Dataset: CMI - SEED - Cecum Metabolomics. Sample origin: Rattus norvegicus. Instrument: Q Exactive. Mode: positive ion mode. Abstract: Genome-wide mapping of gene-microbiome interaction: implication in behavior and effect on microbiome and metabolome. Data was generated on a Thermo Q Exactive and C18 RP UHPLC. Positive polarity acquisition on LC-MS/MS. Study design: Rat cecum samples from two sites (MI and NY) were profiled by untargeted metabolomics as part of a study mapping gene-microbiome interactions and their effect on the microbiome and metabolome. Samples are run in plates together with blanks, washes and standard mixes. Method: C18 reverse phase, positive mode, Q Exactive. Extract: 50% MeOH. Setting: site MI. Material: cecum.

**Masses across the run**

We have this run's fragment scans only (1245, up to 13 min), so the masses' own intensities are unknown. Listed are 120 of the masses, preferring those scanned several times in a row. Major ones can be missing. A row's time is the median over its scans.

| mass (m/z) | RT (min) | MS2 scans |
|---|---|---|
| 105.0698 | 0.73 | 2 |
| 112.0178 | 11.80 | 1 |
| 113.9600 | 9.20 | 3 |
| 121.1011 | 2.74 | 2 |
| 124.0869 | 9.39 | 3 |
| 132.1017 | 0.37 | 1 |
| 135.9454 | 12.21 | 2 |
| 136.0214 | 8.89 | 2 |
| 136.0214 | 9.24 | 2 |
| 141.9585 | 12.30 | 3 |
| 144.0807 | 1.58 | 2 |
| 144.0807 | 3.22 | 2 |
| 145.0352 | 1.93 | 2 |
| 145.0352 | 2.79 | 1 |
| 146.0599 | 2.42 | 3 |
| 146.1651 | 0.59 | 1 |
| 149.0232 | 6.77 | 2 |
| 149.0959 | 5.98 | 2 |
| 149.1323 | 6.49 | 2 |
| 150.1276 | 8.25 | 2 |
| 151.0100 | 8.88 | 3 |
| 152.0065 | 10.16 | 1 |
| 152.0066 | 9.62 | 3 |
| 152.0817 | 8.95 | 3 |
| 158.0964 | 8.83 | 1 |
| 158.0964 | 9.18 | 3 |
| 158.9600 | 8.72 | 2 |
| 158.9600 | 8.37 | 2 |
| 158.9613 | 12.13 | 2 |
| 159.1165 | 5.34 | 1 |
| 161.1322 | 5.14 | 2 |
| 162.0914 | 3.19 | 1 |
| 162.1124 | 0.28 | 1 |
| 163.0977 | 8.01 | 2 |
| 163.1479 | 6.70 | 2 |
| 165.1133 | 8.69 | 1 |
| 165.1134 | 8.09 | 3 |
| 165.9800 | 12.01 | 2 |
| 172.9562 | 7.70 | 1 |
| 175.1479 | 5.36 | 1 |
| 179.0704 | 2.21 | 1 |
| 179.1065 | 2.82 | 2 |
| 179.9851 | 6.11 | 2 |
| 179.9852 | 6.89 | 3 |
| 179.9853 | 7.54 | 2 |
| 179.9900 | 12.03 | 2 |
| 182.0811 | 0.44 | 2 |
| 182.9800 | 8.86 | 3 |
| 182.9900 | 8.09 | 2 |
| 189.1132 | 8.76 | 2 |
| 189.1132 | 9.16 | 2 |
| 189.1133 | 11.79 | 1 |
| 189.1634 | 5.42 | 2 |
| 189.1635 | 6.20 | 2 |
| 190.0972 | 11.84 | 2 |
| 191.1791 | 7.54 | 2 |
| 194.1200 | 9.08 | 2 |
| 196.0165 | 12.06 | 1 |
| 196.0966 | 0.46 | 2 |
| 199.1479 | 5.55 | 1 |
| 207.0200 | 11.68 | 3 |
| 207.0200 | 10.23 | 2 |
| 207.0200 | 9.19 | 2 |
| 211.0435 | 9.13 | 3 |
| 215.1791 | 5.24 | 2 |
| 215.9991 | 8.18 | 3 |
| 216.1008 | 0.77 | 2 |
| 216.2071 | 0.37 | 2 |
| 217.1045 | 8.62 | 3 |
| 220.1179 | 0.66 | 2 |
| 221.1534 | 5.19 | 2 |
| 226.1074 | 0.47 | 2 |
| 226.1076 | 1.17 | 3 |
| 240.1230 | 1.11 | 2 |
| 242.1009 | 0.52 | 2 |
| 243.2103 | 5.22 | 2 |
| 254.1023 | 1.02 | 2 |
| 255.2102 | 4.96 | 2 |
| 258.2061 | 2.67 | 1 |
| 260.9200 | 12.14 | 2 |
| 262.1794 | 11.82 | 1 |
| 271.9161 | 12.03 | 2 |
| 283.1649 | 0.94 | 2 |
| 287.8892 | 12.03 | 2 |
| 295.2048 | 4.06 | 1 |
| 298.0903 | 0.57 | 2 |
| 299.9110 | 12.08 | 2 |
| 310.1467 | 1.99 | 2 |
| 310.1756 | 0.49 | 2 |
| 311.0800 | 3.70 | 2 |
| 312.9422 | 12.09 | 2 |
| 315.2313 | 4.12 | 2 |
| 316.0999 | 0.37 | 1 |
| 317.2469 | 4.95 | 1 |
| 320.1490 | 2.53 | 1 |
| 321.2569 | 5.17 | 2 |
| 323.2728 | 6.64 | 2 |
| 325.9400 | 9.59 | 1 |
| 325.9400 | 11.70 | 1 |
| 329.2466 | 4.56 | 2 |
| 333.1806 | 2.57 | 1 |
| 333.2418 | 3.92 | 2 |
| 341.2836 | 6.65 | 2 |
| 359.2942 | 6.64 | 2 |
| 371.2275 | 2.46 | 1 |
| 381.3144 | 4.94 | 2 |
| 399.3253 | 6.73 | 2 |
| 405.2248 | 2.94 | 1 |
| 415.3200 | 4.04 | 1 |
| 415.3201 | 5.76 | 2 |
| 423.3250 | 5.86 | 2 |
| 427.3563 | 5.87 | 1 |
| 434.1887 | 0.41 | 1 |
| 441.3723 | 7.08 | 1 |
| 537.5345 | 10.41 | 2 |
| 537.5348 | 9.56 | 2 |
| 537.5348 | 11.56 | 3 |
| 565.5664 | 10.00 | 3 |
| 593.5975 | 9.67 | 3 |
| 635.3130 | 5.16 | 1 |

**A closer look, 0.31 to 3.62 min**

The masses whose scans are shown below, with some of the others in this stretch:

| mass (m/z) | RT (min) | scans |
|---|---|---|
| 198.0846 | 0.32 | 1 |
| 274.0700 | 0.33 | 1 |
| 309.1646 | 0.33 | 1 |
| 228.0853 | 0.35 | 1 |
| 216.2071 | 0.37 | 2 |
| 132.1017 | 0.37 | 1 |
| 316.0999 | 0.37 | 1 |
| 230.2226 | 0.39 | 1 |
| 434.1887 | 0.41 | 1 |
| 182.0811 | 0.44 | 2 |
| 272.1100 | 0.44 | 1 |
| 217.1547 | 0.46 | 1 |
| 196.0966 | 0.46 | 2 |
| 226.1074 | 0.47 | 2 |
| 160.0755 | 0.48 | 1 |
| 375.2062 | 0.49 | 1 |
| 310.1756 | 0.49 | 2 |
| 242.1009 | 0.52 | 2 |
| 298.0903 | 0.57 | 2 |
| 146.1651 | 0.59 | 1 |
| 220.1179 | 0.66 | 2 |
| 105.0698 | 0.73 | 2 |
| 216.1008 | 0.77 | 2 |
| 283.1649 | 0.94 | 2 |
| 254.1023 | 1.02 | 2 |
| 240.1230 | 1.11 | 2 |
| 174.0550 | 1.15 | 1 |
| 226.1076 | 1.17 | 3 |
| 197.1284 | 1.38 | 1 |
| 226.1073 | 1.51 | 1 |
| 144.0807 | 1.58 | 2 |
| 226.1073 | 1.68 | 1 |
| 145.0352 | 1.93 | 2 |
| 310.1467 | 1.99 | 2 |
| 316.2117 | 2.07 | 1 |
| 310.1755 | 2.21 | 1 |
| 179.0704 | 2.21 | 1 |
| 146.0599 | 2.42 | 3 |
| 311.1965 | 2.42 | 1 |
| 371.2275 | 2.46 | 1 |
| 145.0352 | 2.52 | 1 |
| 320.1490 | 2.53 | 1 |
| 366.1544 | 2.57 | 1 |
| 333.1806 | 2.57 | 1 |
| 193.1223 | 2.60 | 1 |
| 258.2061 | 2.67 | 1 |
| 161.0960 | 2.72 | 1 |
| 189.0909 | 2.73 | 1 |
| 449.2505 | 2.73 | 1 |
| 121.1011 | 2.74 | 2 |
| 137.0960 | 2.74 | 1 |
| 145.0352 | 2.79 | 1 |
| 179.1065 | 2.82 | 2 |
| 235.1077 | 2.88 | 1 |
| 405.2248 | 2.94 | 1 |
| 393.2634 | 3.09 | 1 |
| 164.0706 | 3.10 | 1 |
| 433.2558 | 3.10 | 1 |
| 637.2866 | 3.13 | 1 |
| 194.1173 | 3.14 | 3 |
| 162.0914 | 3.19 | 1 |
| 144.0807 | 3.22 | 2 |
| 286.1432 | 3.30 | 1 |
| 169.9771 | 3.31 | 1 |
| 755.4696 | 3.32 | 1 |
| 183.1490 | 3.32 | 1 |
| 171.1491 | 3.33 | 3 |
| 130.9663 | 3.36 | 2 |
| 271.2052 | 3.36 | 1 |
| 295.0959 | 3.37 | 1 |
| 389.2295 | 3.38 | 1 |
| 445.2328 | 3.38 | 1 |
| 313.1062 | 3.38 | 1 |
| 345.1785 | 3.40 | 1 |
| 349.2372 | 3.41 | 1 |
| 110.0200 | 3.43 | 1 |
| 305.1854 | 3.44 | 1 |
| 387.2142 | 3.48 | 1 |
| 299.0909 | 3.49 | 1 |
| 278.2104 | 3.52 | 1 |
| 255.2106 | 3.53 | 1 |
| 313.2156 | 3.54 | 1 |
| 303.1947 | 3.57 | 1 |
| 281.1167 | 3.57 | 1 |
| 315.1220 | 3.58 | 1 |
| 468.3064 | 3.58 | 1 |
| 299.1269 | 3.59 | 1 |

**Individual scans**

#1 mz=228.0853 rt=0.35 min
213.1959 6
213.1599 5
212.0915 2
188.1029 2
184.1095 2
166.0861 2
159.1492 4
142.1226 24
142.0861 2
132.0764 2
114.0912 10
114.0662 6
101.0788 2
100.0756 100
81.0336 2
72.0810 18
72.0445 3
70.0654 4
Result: Small ions: 114.0912 C6H12NO+, 100.0756 C5H10NO+, 72.0810 C4H10N+.

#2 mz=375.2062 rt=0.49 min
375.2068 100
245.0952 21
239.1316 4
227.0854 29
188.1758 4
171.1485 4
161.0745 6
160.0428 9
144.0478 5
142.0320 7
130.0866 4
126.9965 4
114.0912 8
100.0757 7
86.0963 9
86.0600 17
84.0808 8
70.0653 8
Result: Formula candidates: C24H27N2O2+, score 0.84. The first would be C24H26N2O2 as [M+H]+. If C24H27N2O2+: fragments: 245.0952 C18H13O+, 227.0854 C18H11+, 171.1485 C9H19N2O+, 130.0866 C6H12NO2+, 114.0912 C6H12NO+, 100.0757 C5H10NO+, 86.0963 C5H12N+, 86.0600 C4H8NO+, 84.0808 C5H10N+, 70.0653 C4H8N+.

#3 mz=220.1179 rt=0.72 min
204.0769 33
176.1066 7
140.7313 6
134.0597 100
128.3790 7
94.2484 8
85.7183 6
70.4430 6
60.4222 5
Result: [M+H]+ of C9H17NO5, probably pantothenic acid, CC(C)(CO)C(O)C(=O)NCCC(=O)O. This scan alone may not settle the call.
Ranked candidates for C9H17NO5 [M+H]+: pantothenic acid, CC(C)(CO)C(O)C(=O)NCCC(=O)O, p=0.80; none of these, p=0.20
Assigned peaks: 134.0597 C8H8NO+

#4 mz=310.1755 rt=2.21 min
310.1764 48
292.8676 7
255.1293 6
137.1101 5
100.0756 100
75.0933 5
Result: Likely formula C15H23N3O4 ([M+H]+, ion C15H24N3O4+).
Assigned peaks: 310.1764 C15H24N3O4+ (precursor); 100.0756 C5H10NO+

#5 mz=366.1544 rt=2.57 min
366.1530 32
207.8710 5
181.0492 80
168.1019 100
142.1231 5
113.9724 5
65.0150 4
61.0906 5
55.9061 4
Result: Ion formula probably C18H24NO7+.
Assigned peaks: 366.1530 C18H24NO7+ (precursor); 181.0492 C9H9O4+; 168.1019 C9H14NO2+; 142.1231 C8H16NO+

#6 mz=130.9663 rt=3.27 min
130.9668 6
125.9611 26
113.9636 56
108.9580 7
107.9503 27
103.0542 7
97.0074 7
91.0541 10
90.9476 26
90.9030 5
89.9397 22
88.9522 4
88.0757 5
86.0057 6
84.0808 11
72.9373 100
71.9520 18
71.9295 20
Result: Reads as inorganic or metal-containing ion.

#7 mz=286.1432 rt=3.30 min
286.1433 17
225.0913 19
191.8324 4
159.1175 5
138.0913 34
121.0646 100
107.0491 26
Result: [M+H]+ of C17H19NO3, probably 3-(4-hydroxyphenyl)-N-[2-(4-hydroxyphenyl)ethyl]propanamide, O=C(CCc1ccc(O)cc1)NCCc1ccc(O)cc1.
Ranked candidates for C17H19NO3 [M+H]+: 3-(4-hydroxyphenyl)-N-[2-(4-hydroxyphenyl)ethyl]propanamide, O=C(CCc1ccc(O)cc1)NCCc1ccc(O)cc1, p=0.72; none of these, p=0.28
Assigned peaks: 286.1433 C17H20NO3+ (precursor); 225.0913 C15H13O2+ (loss of C2H7NO); 159.1175 C12H15+; 138.0913 C8H12NO+ (*NCCc1ccc(O)cc1); 121.0646 C8H9O+ (*CCc1ccc(O)cc1); 107.0491 C7H7O+ hydroxybenzyl

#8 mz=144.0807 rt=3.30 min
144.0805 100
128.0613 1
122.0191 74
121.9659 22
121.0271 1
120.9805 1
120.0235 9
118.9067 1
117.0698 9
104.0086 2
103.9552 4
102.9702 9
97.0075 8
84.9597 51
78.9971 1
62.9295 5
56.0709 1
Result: Composition C10H10N+; not identified further. Possibly formed in the source. Much of the strong signal is not assigned to this ion.

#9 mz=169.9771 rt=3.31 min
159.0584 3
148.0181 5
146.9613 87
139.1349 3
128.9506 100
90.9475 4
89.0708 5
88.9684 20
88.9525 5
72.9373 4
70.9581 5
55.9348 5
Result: Reads as inorganic or metal-containing ion.

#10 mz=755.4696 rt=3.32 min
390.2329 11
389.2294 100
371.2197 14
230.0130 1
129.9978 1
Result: Composition C42H68NaO10+; not identified further. Class: Fatty Acyls.
Assigned peaks: 389.2294 C21H34NaO5+; 371.2197 C21H32NaO4+

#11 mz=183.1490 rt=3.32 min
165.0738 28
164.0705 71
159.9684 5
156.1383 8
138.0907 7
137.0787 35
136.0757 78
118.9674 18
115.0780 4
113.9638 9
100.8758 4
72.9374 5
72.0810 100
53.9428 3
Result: Composition C10H19N2O+; not identified further. Much of the strong signal is not assigned to this ion.

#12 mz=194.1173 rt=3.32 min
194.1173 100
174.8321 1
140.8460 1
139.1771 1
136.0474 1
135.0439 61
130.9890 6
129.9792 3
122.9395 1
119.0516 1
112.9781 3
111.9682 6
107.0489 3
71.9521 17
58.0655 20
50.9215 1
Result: Likely formula C11H16NO2 ([M]+, ion C11H16NO2+).
Ranked candidates for C11H16NO2 [M]+: (4-carboxyphenyl)methyl-trimethylazanium, C[N+](C)(C)Cc1ccc(C(=O)O)cc1, p=0.48; (3-carboxyphenyl)methyl-trimethylazanium, C[N+](C)(C)Cc1cccc(C(=O)O)c1, p=0.03; none of these, p=0.49
Assigned peaks: 194.1173 C11H16NO2+ (precursor); 135.0439 C8H7O2+ (loss of C3H9N); 107.0489 C7H7O+ (loss of C4H9NO); 58.0655 C3H8N+

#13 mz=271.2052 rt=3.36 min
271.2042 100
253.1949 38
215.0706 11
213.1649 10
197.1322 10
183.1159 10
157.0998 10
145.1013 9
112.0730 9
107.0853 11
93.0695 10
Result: Composition C19H27O+; not identified further.
Ranked candidates: CC1=CC2=CCC3C(CCC4(C)C(=O)CCC34)C2CC1 as [M+H]+, p=0.17; CC12CC=C3C=C4CCCCC4CCC3C1CCC2=O as [M+H]+, p=0.10; CC12CCC3C(=CC=C4CCCCC43C)C1CCC2=O as [M+H]+, p=0.07; Dehydroepiandrosterone, CC12CCC3C(CC=C4CC(O)CCC43C)C1CCC2=O as [M+H-H2O]+, p=0.07; Androsta-3,5-dien-17-one, CC12CCC3C(CC=C4C=CCCC43C)C1CCC2=O as [M+H]+, p=0.06; none of these, p=0.53
Assigned peaks: 271.2042 C19H27O+ (precursor); 253.1949 C19H25+ (loss of H2O); 197.1322 C15H17+ (loss of C4H10O); 183.1159 C14H15+ (loss of C5H12O); 145.1013 C11H13+; 107.0853 C8H11+; 93.0695 C7H9+

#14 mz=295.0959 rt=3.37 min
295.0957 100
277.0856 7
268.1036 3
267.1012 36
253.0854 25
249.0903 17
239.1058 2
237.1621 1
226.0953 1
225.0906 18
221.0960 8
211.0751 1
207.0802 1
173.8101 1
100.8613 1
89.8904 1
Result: Composition C18H15O4+; not identified further.
Assigned peaks: 295.0957 C18H15O4+ (precursor); 277.0856 C18H13O3+ (loss of H2O); 267.1012 C17H15O3+ (loss of CO); 253.0854 C16H13O3+ (loss of C2H2O); 249.0903 C17H13O2+ (loss of CH2O2); 239.1058 C16H15O2+ (loss of C2O2); 225.0906 C15H13O2+ (loss of C3H2O2); 221.0960 C16H13O+ (loss of C2H2O3)

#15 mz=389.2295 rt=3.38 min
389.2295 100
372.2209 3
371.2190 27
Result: [M+Na]+ of C21H34O5; best candidate, uncertain: Arbaprostil, CCCCCC(C)(O)C=CC1C(O)CC(=O)C1CC=CCCCC(=O)O. Class: Fatty Acyls.
Ranked candidates for C21H34O5 [M+Na]+: Arbaprostil, CCCCCC(C)(O)C=CC1C(O)CC(=O)C1CC=CCCCC(=O)O, p=0.65; Prostaglandin E2 methyl ester, CCCCCC(O)C=CC1C(O)CC(=O)C1CC=CCCCC(=O)OC, p=0.04; CCCCCC(O)C=CC1C(CCCCCCC(=O)O)=C(C=O)CC1O, p=0.03; none of these, p=0.28
Assigned peaks: 389.2295 C21H34NaO5+ (precursor); 371.2190 C21H32NaO4+ (loss of H2O)

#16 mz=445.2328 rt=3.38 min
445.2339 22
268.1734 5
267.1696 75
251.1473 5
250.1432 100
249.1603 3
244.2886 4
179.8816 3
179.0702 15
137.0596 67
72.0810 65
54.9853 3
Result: [M+H]+ of C24H32N2O6; best candidate, uncertain: JBIR-94, COc1cc(CCC(=O)NCCCCNC(=O)CCc2ccc(O)c(OC)c2)ccc1O. Class: Phenols.
Ranked candidates for C24H32N2O6 [M+H]+: JBIR-94, COc1cc(CCC(=O)NCCCCNC(=O)CCc2ccc(O)c(OC)c2)ccc1O, p=0.70; none of these, p=0.30
Assigned peaks: 445.2339 C24H33N2O6+ (precursor); 267.1696 C14H23N2O3+; 250.1432 C14H20NO3+; 179.0702 C10H11O3+; 137.0596 C8H9O2+; 72.0810 C4H10N+

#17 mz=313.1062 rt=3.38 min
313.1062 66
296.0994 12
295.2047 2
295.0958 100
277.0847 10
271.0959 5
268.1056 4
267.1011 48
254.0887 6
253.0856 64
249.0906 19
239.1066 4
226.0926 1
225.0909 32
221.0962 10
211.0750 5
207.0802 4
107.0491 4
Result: Likely formula C18H16O5 ([M+H]+, ion C18H17O5+).
Assigned peaks: 313.1062 C18H17O5+ (precursor); 295.0958 C18H15O4+ (loss of H2O); 277.0847 C18H13O3+ (loss of 2 H2O); 271.0959 C16H15O4+ (loss of C2H2O); 267.1011 C17H15O3+ (loss of CH2O2); 253.0856 C16H13O3+ (loss of C2H4O2); 249.0906 C17H13O2+ (loss of CH2O2 + H2O); 225.0909 C15H13O2+ (loss of C3H4O3); 221.0962 C16H13O+ (loss of C2H4O4); 211.0750 C14H11O2+; 207.0802 C15H11O+

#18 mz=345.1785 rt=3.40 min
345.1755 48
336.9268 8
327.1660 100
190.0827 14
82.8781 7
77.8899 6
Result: Ion formula probably C17H26N2NaO4+. This scan alone may not settle the call.

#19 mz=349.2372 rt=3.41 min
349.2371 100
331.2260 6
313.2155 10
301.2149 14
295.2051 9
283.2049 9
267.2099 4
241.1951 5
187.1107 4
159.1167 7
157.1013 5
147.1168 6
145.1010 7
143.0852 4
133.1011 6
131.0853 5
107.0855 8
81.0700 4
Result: [M+H]+ of C21H32O4; best candidate, uncertain: Alfadolone, CC12CC(=O)C3C(CCC4CC(O)CCC43C)C1CCC2C(=O)CO.
Ranked candidates for C21H32O4 [M+H]+: Alfadolone, CC12CC(=O)C3C(CCC4CC(O)CCC43C)C1CCC2C(=O)CO, p=0.61; CC(=O)C1(O)CCC2C3CCC4CC(O)CCC4(C)C3C(=O)CC21C, p=0.07; CC12CCCCC1CCC1C2C2CC3(C(O)O2)C(C(=O)CO)CCC13, p=0.05; CC12CCC(O)CC1CCC1C2C(=O)CC2(C)C1CCC(=O)C2(C)O, p=0.04; none of these, p=0.23
Assigned peaks: 349.2371 C21H33O4+ (precursor); 331.2260 C21H31O3+ (loss of H2O); 313.2155 C21H29O2+ (loss of 2 H2O); 301.2149 C20H29O2+ (loss of CH4O2); 295.2051 C21H27O+ (loss of 3 H2O); 283.2049 C20H27O+; 267.2099 C20H27+; 241.1951 C18H25+; 187.1107 C13H15O+; 159.1167 C12H15+; 157.1013 C12H13+; 147.1168 C11H15+; 145.1010 C11H13+; 143.0852 C11H11+; 133.1011 C10H13+; 131.0853 C10H11+; 107.0855 C8H11+; 81.0700 C6H9+

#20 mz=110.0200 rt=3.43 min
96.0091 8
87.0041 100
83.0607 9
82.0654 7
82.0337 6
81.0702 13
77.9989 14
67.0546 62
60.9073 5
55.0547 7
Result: Reads as inorganic or metal-containing ion. This scan alone may not settle the call.

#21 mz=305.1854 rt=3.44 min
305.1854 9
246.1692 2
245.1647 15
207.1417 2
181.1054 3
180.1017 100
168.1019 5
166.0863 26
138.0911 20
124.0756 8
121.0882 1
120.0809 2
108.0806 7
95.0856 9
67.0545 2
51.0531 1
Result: Composition C17H25N2O3+; not identified further.
Assigned peaks: 305.1854 C17H25N2O3+ (precursor); 245.1647 C15H21N2O+ (loss of C2H4O2); 180.1017 C10H14NO2+; 168.1019 C9H14NO2+; 166.0863 C9H12NO2+; 138.0911 C8H12NO+; 124.0756 C7H10NO+; 108.0806 C7H10N+; 95.0856 C7H11+

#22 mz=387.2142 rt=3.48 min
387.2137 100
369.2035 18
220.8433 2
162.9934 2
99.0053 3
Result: Ion formula probably C21H32NaO5+.
Assigned peaks: 387.2137 C21H32NaO5+ (precursor); 369.2035 C21H30NaO4+ (loss of H2O); 99.0053 C2H4NaO3+

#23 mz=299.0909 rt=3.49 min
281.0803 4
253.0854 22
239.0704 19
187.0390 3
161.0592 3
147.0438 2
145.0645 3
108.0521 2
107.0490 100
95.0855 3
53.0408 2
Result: Composition C17H15O5+; not identified further.
Assigned peaks: 253.0854 C16H13O3+ (loss of CH2O2); 239.0704 C15H11O3+ (loss of C2H4O2); 107.0490 C7H7O+

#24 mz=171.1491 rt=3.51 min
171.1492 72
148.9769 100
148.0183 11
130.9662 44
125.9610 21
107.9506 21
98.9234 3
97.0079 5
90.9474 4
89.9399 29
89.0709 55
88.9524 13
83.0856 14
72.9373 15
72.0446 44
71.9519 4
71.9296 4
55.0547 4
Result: Ion formula probably C9H19N2O+. Much of the strong signal is not assigned to this ion.

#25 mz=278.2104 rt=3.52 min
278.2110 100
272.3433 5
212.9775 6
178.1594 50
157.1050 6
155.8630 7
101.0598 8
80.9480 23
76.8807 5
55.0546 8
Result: Ion formula probably C17H28NO2+. This scan alone may not settle the call.
Assigned peaks: 278.2110 C17H28NO2+ (precursor); 178.1594 C12H20N+; 101.0598 C5H9O2+; 55.0546 C4H7+

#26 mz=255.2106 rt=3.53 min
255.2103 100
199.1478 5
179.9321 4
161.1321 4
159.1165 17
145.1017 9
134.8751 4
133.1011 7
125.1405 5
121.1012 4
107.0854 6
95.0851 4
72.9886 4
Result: Composition C19H27+; not identified further. Class: Steroids and steroid derivatives.
Ranked candidates: CC12CCC3C(CCC4CC(O)CCC43C)C1=CCC2O as [M+H-2H2O]+, p=0.15; CC12C=CCC1C1C(O)CC3CC(O)CCC3(C)C1CC2 as [M+H-2H2O]+, p=0.06; CC12CCCC=C1C=CC1C2CCC2(C)C(O)CCC12 as [M+H-H2O]+, p=0.06; none of these, p=0.73
Assigned peaks: 255.2103 C19H27+ (precursor); 199.1478 C15H19+ (loss of C4H8); 161.1321 C12H17+ (loss of C7H10); 159.1165 C12H15+ (loss of C7H12); 145.1017 C11H13+; 133.1011 C10H13+; 121.1012 C9H13+; 107.0854 C8H11+; 95.0851 C7H11+

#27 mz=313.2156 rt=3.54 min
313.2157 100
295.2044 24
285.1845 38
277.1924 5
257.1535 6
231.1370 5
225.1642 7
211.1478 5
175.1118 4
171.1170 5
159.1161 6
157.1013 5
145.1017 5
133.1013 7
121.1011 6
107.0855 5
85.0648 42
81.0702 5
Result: Composition C21H29O2+; not identified further. Class: Steroids and steroid derivatives.
Assigned peaks: 313.2157 C21H29O2+ (precursor); 295.2044 C21H27O+ (loss of H2O); 285.1845 C19H25O2+ (loss of C2H4); 257.1535 C17H21O2+ (loss of C4H8); 231.1370 C15H19O2+ (loss of C6H10); 225.1642 C17H21+ (loss of C4H8O2); 211.1478 C16H19+; 175.1118 C12H15O+; 171.1170 C13H15+; 159.1161 C12H15+; 157.1013 C12H13+; 145.1017 C11H13+; 133.1013 C10H13+; 121.1011 C9H13+; 107.0855 C8H11+; 85.0648 C5H9O+; 81.0702 C6H9+

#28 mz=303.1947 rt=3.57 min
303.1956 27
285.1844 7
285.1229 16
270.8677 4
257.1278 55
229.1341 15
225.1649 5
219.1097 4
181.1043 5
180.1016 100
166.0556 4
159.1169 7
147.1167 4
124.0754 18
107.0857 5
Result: Composition C19H27O3+; not identified further. This scan alone may not settle the call. Much of the strong signal is not assigned to this ion.

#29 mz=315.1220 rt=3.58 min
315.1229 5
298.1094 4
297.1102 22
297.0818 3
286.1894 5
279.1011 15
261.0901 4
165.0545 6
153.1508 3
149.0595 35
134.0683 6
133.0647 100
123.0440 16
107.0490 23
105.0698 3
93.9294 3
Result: Likely formula C18H18O5 ([M+H]+, ion C18H19O5+). Class: Furanoid lignans.
Ranked candidates for C18H18O5 [M+H]+: 5-Hydroxyenterolactone, O=C1OCC(Cc2cccc(O)c2)C1Cc1cc(O)cc(O)c1, p=0.26; 4'-Hydroxyenterolactone, O=C1OCC(Cc2ccc(O)c(O)c2)C1Cc1cccc(O)c1, p=0.10; 4-Hydroxyenterolactone, O=C1OCC(Cc2cccc(O)c2)C1Cc1ccc(O)c(O)c1, p=0.08; 6'-Hydroxyenterolactone, O=C1OCC(Cc2cc(O)ccc2O)C1Cc1cccc(O)c1, p=0.04; 6-Hydroxyenterolactone, O=C1OCC(Cc2cccc(O)c2)C1Cc1cc(O)ccc1O, p=0.04; none of these, p=0.48
Assigned peaks: 315.1229 C18H19O5+ (precursor); 279.1011 C18H15O3+ (loss of 2 H2O); 261.0901 C18H13O2+ (loss of 3 H2O); 165.0545 C9H9O3+; 149.0595 C9H9O2+; 133.0647 C9H9O+; 123.0440 C7H7O2+; 107.0490 C7H7O+

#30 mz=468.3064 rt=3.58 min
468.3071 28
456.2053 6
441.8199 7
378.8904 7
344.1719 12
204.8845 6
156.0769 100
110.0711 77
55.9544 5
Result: Ion formula probably C24H42N3O6+.
Assigned peaks: 468.3071 C24H42N3O6+ (precursor); 156.0769 C6H10N3O2+; 110.0711 C5H8N3+

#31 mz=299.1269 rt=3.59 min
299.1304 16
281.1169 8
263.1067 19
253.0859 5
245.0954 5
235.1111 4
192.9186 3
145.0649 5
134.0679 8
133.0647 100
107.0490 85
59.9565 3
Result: Neutral formula C18H18O4 ([M+H]+); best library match Enterolactone, SMILES O=C1OCC(Cc2cccc(O)c2)C1Cc1cccc(O)c1.
Assigned peaks: 299.1304 C18H19O4+ (precursor); 281.1169 C18H17O3+ (loss of H2O); 263.1067 C18H15O2+ (loss of 2 H2O); 245.0954 C18H13O+ (loss of 3 H2O); 235.1111 C17H15O+ (loss of CH2O2 + H2O); 145.0649 C10H9O+; 133.0647 C9H9O+; 107.0490 C7H7O+ (*Cc1cccc(O)c1)

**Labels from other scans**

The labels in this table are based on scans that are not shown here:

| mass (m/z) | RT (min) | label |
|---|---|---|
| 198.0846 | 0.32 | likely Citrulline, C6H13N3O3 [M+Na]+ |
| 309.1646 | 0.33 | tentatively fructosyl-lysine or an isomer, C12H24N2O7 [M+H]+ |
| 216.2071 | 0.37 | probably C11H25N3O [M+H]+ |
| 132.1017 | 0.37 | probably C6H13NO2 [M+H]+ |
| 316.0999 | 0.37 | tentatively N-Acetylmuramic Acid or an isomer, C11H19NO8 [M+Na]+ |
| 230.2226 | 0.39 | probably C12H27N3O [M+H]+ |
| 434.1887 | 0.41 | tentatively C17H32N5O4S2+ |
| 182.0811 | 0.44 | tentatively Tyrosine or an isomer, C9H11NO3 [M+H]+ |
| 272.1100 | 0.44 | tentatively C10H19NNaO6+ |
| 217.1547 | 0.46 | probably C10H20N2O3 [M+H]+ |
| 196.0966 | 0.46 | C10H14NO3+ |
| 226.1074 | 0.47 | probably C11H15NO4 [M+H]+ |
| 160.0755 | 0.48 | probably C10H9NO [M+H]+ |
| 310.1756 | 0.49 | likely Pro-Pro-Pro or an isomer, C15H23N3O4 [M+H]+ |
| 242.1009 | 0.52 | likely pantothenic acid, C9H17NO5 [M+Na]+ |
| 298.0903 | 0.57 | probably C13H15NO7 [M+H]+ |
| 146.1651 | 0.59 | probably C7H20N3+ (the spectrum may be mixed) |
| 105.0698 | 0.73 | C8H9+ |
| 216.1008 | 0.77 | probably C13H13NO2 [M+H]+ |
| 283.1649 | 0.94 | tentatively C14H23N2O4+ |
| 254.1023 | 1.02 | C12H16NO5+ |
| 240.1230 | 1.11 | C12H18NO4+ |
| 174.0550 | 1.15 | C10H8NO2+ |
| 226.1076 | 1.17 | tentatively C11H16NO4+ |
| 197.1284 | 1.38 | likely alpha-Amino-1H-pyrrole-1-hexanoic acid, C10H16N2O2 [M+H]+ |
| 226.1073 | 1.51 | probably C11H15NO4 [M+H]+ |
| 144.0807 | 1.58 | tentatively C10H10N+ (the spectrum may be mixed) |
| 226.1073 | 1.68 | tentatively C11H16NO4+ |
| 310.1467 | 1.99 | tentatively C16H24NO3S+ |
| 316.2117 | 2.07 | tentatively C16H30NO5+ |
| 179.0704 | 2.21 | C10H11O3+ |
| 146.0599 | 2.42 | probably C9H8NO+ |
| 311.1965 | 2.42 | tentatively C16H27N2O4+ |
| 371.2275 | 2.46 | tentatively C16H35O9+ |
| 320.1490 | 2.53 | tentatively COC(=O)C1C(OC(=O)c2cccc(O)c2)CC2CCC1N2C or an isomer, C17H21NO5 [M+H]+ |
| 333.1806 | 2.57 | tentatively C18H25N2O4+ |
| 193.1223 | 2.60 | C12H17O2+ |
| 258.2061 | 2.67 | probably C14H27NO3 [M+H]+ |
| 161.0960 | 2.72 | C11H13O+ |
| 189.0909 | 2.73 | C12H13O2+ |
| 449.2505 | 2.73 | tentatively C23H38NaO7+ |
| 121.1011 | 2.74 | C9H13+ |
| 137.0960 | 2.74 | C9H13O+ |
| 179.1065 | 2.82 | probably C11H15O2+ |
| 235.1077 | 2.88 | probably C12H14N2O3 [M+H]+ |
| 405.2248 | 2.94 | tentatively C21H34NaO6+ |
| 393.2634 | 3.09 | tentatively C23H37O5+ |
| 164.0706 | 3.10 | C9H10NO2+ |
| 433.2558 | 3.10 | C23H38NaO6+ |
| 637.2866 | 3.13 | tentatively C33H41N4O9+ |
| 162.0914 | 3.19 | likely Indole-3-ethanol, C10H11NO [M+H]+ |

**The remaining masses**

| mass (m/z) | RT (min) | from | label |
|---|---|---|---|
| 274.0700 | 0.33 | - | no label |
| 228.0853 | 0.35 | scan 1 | no label |
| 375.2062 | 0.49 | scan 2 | no label |
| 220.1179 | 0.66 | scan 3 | likely pantothenic acid, C9H17NO5 [M+H]+ |
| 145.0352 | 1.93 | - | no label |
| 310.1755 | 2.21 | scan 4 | probably C15H23N3O4 [M+H]+ |
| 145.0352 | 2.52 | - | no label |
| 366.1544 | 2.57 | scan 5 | tentatively C18H24NO7+ |
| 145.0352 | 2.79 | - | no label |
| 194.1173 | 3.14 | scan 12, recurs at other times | probably C11H16NO2 [M]+ (perhaps background, or a peak's tail) |
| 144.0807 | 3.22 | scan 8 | probably C10H10N+ (the spectrum may be mixed) |
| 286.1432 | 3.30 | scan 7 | likely 3-(4-hydroxyphenyl)-N-[2-(4-hydroxyphenyl)ethyl]propanamide, C17H19NO3 [M+H]+ |
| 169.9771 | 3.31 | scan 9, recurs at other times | probably an inorganic or metal-containing ion (perhaps background, or a peak's tail) |
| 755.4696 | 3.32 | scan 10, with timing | probably [2M+Na]+ of the molecule that gives 389.2295 (tentatively Arbaprostil) |
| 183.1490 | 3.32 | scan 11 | probably C10H19N2O+ (the spectrum may be mixed) |
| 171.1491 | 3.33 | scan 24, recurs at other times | tentatively C9H19N2O+ (the spectrum may be mixed) (perhaps background, or a peak's tail) |
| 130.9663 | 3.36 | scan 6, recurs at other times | probably an inorganic or metal-containing ion (perhaps background, or a peak's tail) |
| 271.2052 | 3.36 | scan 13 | C19H27O+ |
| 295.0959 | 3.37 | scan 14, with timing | probably [M+H-H2O]+ of the molecule that gives 313.1062 (C18H16O5) |
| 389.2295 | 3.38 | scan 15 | tentatively Arbaprostil, C21H34O5 [M+Na]+ |
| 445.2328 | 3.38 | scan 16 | tentatively JBIR-94, C24H32N2O6 [M+H]+ |
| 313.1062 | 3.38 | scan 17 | probably C18H16O5 [M+H]+ |
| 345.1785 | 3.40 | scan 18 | tentatively C17H26N2NaO4+ |
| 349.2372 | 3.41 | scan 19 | tentatively Alfadolone, C21H32O4 [M+H]+ |
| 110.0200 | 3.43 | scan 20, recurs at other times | probably an inorganic or metal-containing ion (perhaps background, or a peak's tail) |
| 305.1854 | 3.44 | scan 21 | C17H25N2O3+ |
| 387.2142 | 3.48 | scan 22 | tentatively C21H32NaO5+ |
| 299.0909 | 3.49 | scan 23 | C17H15O5+ |
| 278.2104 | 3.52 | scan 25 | tentatively C17H28NO2+ |
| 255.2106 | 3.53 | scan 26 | C19H27+ |
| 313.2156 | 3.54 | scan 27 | C21H29O2+ |
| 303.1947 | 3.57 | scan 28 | probably C19H27O3+ (the spectrum may be mixed) |
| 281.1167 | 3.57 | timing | probably [M+H-H2O]+ of the molecule that gives 299.1269 (putatively Enterolactone) |
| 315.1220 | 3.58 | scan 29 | probably C18H18O5 [M+H]+ |
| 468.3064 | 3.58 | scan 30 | tentatively C24H42N3O6+ |
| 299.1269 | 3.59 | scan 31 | putatively Enterolactone, C18H18O4 [M+H]+ |

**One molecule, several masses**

- At 3.38 min, 2 masses probably come from one molecule, tentatively Arbaprostil (C21H34O5): 389.2295 [M+Na]+ and 755.4696 [2M+Na]+.
- At 3.38 min, 2 masses probably come from one molecule, C18H16O5: 313.1062 [M+H]+ and 295.0959 [M+H-H2O]+.
- At 3.59 min, 2 masses probably come from one molecule, putatively Enterolactone (C18H18O4): 299.1269 [M+H]+ and 281.1167 [M+H-H2O]+.